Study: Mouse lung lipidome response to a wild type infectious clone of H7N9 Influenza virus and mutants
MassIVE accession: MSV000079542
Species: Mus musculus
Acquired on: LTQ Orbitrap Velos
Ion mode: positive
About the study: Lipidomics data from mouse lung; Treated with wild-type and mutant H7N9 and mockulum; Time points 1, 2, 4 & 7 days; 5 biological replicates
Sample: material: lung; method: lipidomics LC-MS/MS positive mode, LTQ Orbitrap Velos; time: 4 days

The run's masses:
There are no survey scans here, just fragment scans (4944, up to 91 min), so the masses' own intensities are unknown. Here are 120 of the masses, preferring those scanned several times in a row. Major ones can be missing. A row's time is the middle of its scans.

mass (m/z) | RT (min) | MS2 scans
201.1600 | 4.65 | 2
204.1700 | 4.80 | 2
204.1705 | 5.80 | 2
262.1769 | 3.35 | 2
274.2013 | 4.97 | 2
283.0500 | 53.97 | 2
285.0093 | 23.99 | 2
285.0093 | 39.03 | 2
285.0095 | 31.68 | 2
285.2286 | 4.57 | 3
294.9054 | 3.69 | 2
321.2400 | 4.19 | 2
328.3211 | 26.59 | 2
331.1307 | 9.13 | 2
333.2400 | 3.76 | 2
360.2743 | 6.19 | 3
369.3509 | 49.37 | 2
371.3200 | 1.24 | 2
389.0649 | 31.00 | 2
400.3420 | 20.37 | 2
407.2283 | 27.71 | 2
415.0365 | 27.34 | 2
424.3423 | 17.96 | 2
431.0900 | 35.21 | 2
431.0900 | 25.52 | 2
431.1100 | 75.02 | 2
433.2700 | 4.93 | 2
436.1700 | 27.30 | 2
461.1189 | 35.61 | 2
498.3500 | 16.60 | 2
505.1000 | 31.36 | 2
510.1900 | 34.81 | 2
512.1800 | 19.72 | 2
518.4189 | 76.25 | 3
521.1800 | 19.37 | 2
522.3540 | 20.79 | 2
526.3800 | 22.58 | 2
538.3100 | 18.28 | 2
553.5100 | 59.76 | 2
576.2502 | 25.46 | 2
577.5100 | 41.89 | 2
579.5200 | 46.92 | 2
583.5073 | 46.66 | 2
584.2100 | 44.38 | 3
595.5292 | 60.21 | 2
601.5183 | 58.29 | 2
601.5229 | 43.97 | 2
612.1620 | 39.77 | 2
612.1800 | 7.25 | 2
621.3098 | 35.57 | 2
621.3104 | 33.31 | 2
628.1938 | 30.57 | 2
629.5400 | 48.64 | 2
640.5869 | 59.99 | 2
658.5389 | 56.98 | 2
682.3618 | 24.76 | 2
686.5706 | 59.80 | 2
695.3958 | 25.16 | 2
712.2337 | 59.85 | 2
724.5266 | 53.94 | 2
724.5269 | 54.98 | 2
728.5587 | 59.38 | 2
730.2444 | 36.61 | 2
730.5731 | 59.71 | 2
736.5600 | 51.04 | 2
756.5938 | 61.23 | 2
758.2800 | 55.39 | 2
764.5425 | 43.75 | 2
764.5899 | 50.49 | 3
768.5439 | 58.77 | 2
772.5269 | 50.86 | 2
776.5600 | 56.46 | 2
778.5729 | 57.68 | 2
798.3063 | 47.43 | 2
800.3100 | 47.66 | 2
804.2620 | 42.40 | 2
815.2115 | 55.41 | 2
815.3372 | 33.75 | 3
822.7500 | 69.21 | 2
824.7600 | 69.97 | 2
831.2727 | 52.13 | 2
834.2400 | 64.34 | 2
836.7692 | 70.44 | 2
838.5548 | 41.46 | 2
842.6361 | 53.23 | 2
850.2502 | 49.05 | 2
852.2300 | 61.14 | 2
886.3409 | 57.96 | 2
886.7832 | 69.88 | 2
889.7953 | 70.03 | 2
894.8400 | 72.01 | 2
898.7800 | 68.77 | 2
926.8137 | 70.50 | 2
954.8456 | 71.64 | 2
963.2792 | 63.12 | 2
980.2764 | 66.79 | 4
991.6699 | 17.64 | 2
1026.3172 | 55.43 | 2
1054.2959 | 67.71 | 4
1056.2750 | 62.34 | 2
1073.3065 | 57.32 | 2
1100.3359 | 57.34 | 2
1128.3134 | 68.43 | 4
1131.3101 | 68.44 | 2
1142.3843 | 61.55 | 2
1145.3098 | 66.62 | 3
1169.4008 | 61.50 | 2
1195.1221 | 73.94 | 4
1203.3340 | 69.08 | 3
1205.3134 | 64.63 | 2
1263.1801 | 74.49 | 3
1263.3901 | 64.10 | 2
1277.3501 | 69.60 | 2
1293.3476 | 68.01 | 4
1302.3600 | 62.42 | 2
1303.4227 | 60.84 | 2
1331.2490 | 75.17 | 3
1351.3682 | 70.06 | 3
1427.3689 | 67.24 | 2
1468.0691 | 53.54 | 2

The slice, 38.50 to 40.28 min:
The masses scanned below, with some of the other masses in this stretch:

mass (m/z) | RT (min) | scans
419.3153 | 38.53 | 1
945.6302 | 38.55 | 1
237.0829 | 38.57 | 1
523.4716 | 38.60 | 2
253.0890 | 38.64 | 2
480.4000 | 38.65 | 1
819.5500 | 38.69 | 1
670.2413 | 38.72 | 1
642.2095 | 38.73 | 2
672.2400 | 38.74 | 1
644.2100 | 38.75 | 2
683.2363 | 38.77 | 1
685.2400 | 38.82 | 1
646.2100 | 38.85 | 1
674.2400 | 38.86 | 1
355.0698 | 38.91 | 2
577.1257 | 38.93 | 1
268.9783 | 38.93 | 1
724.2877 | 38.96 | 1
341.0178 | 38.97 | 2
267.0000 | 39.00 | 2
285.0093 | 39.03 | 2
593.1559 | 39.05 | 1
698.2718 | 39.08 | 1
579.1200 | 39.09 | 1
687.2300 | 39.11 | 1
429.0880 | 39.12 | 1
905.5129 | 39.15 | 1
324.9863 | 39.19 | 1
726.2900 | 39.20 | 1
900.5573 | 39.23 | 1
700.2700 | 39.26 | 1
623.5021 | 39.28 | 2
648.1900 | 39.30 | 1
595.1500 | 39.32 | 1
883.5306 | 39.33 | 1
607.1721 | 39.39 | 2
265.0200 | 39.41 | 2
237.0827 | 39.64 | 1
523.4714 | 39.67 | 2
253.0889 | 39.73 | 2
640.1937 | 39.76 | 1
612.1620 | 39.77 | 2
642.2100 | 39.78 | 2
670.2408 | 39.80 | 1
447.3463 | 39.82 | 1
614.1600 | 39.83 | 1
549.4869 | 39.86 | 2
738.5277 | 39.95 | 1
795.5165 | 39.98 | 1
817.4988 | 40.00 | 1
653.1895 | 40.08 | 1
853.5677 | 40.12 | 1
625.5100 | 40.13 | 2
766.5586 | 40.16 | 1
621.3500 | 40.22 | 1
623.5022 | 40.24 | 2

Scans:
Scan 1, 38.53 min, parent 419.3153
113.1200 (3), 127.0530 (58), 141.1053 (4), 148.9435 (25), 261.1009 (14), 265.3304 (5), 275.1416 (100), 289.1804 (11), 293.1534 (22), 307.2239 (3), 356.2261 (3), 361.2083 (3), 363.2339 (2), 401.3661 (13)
Best ion formula, uncertain: C26H43O4+. This scan alone may not settle the call. Some main peaks are unassigned, so the spectrum may be mixed.

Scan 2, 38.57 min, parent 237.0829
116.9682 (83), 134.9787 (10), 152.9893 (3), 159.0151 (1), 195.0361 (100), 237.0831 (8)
Likely inorganic or metal-containing ion.

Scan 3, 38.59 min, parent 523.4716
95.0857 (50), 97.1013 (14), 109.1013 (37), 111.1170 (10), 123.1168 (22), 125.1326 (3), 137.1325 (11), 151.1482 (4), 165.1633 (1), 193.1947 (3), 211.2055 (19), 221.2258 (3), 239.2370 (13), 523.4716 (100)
Best ion formula, uncertain: C33H63O4+.
Peak formulas, by exact mass:
  95.0857 C7H11+
  97.1013 C7H13+
  109.1013 C8H13+
  111.1170 C8H15+
  123.1168 C9H15+
  125.1326 C9H17+
  137.1325 C10H17+
  151.1482 C11H19+
  193.1947 C14H25+
  211.2055 C14H27O+
  221.2258 C16H29+
  239.2370 C16H31O+
  523.4716 C33H63O4+ (precursor)

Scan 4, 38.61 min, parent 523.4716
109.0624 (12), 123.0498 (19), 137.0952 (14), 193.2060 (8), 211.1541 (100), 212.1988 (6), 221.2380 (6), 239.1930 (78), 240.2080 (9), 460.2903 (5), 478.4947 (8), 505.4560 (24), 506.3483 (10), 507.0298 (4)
Composition C33H63O4+; not identified further. This scan alone may not settle the call.

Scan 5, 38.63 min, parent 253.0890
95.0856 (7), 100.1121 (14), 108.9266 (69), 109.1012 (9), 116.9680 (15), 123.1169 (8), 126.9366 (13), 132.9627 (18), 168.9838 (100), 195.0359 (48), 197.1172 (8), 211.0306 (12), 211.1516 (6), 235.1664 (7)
Fragments with one fitting formula: 123.1169 C9H15+, 109.1012 C8H13+, 95.0856 C7H11+. No formula scored well. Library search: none.

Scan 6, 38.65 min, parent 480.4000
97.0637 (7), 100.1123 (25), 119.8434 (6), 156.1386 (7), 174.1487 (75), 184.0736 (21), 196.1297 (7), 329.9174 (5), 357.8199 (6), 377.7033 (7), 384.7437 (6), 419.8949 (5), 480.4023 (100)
Fragments with one fitting formula: 156.1386 C9H18NO+, 100.1123 C6H14N+. No formula scored well. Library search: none.

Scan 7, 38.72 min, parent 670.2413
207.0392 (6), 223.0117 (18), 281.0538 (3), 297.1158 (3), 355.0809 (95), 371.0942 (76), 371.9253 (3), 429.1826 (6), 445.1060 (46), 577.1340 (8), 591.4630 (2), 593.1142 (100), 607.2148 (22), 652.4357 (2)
Likely siloxane background ion. This scan alone may not settle the call.

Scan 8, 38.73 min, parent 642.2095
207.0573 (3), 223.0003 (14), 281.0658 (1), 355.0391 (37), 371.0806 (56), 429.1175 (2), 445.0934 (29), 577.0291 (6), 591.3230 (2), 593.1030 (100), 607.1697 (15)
Likely siloxane background ion. This scan alone may not settle the call.

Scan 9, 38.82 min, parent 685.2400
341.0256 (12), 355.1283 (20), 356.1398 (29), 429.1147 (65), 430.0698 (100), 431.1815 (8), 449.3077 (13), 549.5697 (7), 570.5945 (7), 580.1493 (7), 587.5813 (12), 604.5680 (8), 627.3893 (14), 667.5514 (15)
Candidate ion formulas, none certain: C25H41N4O18+ 0.09. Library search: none.

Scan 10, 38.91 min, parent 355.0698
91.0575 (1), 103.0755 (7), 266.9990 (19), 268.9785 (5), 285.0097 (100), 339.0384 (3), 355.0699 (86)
Likely siloxane background ion.

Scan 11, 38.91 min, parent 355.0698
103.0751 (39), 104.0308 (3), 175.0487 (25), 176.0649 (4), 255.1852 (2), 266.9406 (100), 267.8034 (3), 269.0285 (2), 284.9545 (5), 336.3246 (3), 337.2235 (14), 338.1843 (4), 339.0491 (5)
Likely siloxane background ion. This scan alone may not settle the call.

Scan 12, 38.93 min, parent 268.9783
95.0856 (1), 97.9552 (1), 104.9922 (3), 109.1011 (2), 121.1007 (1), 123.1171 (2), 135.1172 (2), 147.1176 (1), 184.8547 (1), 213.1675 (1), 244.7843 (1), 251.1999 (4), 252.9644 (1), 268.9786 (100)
No formula scored well. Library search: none.

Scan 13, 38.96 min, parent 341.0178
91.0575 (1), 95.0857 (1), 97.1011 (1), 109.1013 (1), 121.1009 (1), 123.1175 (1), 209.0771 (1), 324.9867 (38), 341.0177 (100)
Candidate ion formulas, none certain: C10H15O9P2+ 0.51; C14H14ClN2O2S2+ 0.39. If right, neutral C10H14O9P2, [M+H]+. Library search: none.

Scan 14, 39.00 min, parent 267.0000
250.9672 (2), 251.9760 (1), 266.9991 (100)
Likely inorganic or metal-containing ion. This scan alone may not settle the call.

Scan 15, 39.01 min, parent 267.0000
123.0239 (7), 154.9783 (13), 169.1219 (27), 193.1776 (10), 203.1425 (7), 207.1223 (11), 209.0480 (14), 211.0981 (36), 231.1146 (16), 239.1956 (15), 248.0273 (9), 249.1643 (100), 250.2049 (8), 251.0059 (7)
Likely inorganic or metal-containing ion. This scan alone may not settle the call.

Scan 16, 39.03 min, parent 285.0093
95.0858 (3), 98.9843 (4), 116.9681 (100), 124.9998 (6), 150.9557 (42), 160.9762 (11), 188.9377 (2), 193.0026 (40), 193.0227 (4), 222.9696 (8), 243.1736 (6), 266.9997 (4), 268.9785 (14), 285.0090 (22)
Likely inorganic or metal-containing ion.

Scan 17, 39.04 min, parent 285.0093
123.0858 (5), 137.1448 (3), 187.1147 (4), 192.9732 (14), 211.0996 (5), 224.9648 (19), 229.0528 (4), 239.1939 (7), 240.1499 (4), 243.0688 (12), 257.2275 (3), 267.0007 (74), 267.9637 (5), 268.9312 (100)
Likely inorganic or metal-containing ion. This scan alone may not settle the call.

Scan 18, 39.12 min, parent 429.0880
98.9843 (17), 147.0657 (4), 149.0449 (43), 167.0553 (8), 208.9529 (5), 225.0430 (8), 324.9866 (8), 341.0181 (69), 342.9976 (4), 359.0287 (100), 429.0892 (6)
Likely siloxane background ion.

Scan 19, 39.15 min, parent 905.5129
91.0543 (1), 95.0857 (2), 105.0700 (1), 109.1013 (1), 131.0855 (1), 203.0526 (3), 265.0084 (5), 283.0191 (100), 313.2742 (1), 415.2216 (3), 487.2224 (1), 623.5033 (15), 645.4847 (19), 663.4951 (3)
[M+Na]+ of PI 38:6, C47H79O13P.
Peak formulas, by exact mass:
  265.0084 C6H11NaO8P+
  283.0191 C6H13NaO9P+

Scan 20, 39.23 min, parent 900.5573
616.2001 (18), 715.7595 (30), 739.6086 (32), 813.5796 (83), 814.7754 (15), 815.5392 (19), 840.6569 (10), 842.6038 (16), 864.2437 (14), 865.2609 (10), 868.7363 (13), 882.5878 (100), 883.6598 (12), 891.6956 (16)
Appears at about the same time as scan 19, and the two masses fit one molecule, C47H79O13P, as [M+Na]+ there and [M+NH4]+ here. The ion is then C47H83NO13P+.

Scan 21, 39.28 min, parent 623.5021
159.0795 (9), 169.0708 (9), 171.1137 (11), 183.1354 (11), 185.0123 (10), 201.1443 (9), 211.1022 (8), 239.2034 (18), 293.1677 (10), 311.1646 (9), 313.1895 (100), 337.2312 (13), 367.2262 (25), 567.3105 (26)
Composition C41H67O4+; not identified further. This scan alone may not settle the call. Some main peaks are unassigned, so the spectrum may be mixed.

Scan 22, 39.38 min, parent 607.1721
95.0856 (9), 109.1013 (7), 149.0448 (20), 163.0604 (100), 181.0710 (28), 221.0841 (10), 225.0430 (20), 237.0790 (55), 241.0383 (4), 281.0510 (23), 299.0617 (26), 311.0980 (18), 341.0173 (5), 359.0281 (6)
Fragments with one fitting formula: 109.1013 C8H13+, 95.0856 C7H11+. No formula scored well. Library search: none.

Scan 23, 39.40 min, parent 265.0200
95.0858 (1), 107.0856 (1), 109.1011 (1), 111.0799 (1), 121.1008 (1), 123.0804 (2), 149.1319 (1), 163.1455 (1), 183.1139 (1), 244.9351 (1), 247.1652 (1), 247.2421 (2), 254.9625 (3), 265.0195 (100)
No formula scored well. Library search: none.

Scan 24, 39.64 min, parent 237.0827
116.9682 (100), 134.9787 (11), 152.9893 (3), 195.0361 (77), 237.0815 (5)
Likely inorganic or metal-containing ion.

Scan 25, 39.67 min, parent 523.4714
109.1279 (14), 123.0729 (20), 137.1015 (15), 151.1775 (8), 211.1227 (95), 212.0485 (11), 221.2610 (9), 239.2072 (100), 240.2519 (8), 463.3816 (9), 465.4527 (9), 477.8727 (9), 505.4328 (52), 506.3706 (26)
Composition C33H63O4+; not identified further. This scan alone may not settle the call.

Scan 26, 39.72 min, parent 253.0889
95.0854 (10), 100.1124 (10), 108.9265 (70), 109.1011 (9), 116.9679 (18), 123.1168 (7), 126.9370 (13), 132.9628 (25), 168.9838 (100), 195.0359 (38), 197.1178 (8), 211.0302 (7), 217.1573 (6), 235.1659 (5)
Fragments with one fitting formula: 123.1168 C9H15+, 109.1011 C8H13+, 95.0854 C7H11+. No formula scored well. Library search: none.

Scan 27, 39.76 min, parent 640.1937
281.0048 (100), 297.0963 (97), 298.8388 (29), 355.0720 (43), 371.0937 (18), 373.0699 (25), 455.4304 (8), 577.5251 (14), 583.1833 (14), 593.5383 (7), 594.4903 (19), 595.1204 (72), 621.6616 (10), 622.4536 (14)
Likely siloxane background ion. This scan alone may not settle the call.

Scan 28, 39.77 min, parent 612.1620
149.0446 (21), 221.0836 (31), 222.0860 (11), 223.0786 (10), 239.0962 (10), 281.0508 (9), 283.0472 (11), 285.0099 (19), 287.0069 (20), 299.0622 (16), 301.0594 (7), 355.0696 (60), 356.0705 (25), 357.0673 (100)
Likely siloxane background ion.

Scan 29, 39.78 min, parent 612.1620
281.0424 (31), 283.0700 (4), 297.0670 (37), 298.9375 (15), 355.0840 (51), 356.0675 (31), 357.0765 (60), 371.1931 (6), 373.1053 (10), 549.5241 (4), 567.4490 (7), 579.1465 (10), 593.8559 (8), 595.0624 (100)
Likely siloxane background ion. This scan alone may not settle the call.

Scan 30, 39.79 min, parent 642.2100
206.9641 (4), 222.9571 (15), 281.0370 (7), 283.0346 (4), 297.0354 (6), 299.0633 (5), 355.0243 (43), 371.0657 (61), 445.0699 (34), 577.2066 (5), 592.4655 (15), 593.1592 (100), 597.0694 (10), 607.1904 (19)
Likely siloxane background ion. This scan alone may not settle the call.

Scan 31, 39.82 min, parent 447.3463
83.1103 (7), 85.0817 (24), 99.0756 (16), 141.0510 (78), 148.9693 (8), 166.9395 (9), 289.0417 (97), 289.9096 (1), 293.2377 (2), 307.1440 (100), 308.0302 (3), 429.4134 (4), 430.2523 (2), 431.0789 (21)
Best ion formula, uncertain: C28H47O4+. This scan alone may not settle the call. Some main peaks are unassigned, so the spectrum may be mixed.

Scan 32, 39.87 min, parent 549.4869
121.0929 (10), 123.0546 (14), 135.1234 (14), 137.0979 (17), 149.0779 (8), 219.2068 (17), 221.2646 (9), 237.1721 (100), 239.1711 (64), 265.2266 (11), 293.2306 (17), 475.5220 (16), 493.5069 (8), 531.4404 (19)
Composition C35H65O4+; not identified further. This scan alone may not settle the call.

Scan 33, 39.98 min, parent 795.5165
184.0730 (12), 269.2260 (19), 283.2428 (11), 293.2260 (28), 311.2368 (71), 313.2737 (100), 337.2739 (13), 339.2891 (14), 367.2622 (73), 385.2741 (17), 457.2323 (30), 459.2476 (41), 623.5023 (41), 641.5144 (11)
Likely formula C44H77O11P ([M+H-H2O]+, ion C44H76O10P+). Likely class: Glycerophospholipids.
Peak formulas, by exact mass:
  269.2260 C20H29+
  283.2428 C21H31+
  293.2260 C22H29+
  311.2368 C22H31O+
  313.2737 C19H37O3+
  337.2739 C21H37O3+
  339.2891 C21H39O3+
  385.2741 C25H37O3+

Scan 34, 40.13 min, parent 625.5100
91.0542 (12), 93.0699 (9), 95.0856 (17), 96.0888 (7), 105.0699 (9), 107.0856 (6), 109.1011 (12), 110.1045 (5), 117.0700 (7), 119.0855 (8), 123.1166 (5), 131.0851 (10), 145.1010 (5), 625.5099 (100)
Fragments with one fitting formula: 145.1010 C11H13+, 131.0851 C10H11+, 123.1166 C9H15+, 119.0855 C9H11+, 117.0700 C9H9+, 109.1011 C8H13+, 107.0856 C8H11+, 105.0699 C8H9+, 95.0856 C7H11+, 93.0699 C7H9+, 91.0542 C7H7+. Often a marker: 91.0542 (benzyl or tropylium); isomers are possible. No formula scored well. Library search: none.

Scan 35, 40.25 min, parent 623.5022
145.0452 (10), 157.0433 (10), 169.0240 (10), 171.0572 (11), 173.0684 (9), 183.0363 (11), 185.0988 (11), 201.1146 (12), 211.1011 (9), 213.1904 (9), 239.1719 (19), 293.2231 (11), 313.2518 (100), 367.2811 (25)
Composition C41H67O4+; not identified further. This scan alone may not settle the call.

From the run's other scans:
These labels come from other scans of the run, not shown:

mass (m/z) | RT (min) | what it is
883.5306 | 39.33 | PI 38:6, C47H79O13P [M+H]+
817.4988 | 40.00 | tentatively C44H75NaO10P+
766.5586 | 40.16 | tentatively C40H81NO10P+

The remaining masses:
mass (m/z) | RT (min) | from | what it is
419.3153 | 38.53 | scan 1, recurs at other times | tentatively C26H43O4+ (the spectrum may be mixed) (perhaps background, or a peak's tail)
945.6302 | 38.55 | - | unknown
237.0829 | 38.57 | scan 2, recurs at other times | probably an inorganic or metal-containing ion (perhaps background, or a peak's tail)
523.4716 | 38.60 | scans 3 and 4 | tentatively C33H63O4+
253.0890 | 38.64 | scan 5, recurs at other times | unknown (perhaps background, or a peak's tail)
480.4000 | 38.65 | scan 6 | unknown
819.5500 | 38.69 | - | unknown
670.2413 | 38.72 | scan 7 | probably a siloxane background ion
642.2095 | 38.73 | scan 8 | probably a siloxane background ion
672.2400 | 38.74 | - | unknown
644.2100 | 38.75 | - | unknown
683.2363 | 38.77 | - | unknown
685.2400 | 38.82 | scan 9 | unknown
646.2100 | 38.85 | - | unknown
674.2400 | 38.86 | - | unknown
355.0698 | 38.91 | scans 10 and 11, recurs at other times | probably a siloxane background ion (perhaps background, or a peak's tail)
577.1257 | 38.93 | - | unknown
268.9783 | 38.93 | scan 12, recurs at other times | unknown (perhaps background, or a peak's tail)
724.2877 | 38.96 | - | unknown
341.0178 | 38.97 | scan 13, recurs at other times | unknown (perhaps background, or a peak's tail)
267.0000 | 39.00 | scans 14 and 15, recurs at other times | probably an inorganic or metal-containing ion (perhaps background, or a peak's tail)
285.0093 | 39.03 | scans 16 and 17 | probably an inorganic or metal-containing ion
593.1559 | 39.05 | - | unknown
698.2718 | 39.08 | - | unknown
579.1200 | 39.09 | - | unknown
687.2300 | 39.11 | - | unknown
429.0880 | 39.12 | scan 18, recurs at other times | probably a siloxane background ion (perhaps background, or a peak's tail)
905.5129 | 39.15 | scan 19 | PI 38:6, C47H79O13P [M+Na]+
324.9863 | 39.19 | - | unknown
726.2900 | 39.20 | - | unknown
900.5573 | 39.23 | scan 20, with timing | probably [M+NH4]+ of the molecule that gives 905.5129 (PI 38:6)
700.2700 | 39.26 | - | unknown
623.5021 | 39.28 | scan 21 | probably C41H67O4+ (the spectrum may be mixed)
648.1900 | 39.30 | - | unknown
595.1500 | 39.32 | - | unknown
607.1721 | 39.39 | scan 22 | unknown
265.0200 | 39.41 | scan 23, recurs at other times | unknown (perhaps background, or a peak's tail)
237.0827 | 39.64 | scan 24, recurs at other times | probably an inorganic or metal-containing ion (perhaps background, or a peak's tail)
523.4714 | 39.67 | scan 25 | probably C33H63O4+
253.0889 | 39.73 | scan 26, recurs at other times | unknown (perhaps background, or a peak's tail)
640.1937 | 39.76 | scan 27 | probably a siloxane background ion
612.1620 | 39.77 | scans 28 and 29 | probably a siloxane background ion
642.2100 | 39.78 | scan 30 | probably a siloxane background ion
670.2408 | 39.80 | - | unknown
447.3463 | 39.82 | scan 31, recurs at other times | tentatively C28H47O4+ (the spectrum may be mixed) (perhaps background, or a peak's tail)
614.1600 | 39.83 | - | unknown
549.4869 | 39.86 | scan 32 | probably C35H65O4+
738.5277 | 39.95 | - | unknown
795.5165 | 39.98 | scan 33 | probably C44H77O11P [M+H-H2O]+
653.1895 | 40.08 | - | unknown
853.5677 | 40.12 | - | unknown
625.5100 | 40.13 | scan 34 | unknown
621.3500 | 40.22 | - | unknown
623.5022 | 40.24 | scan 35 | probably C41H67O4+

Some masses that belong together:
- At 39.15 min, 2 masses probably come from one molecule, PI 38:6 (C47H79O13P): 905.5129 [M+Na]+ and 900.5573 [M+NH4]+.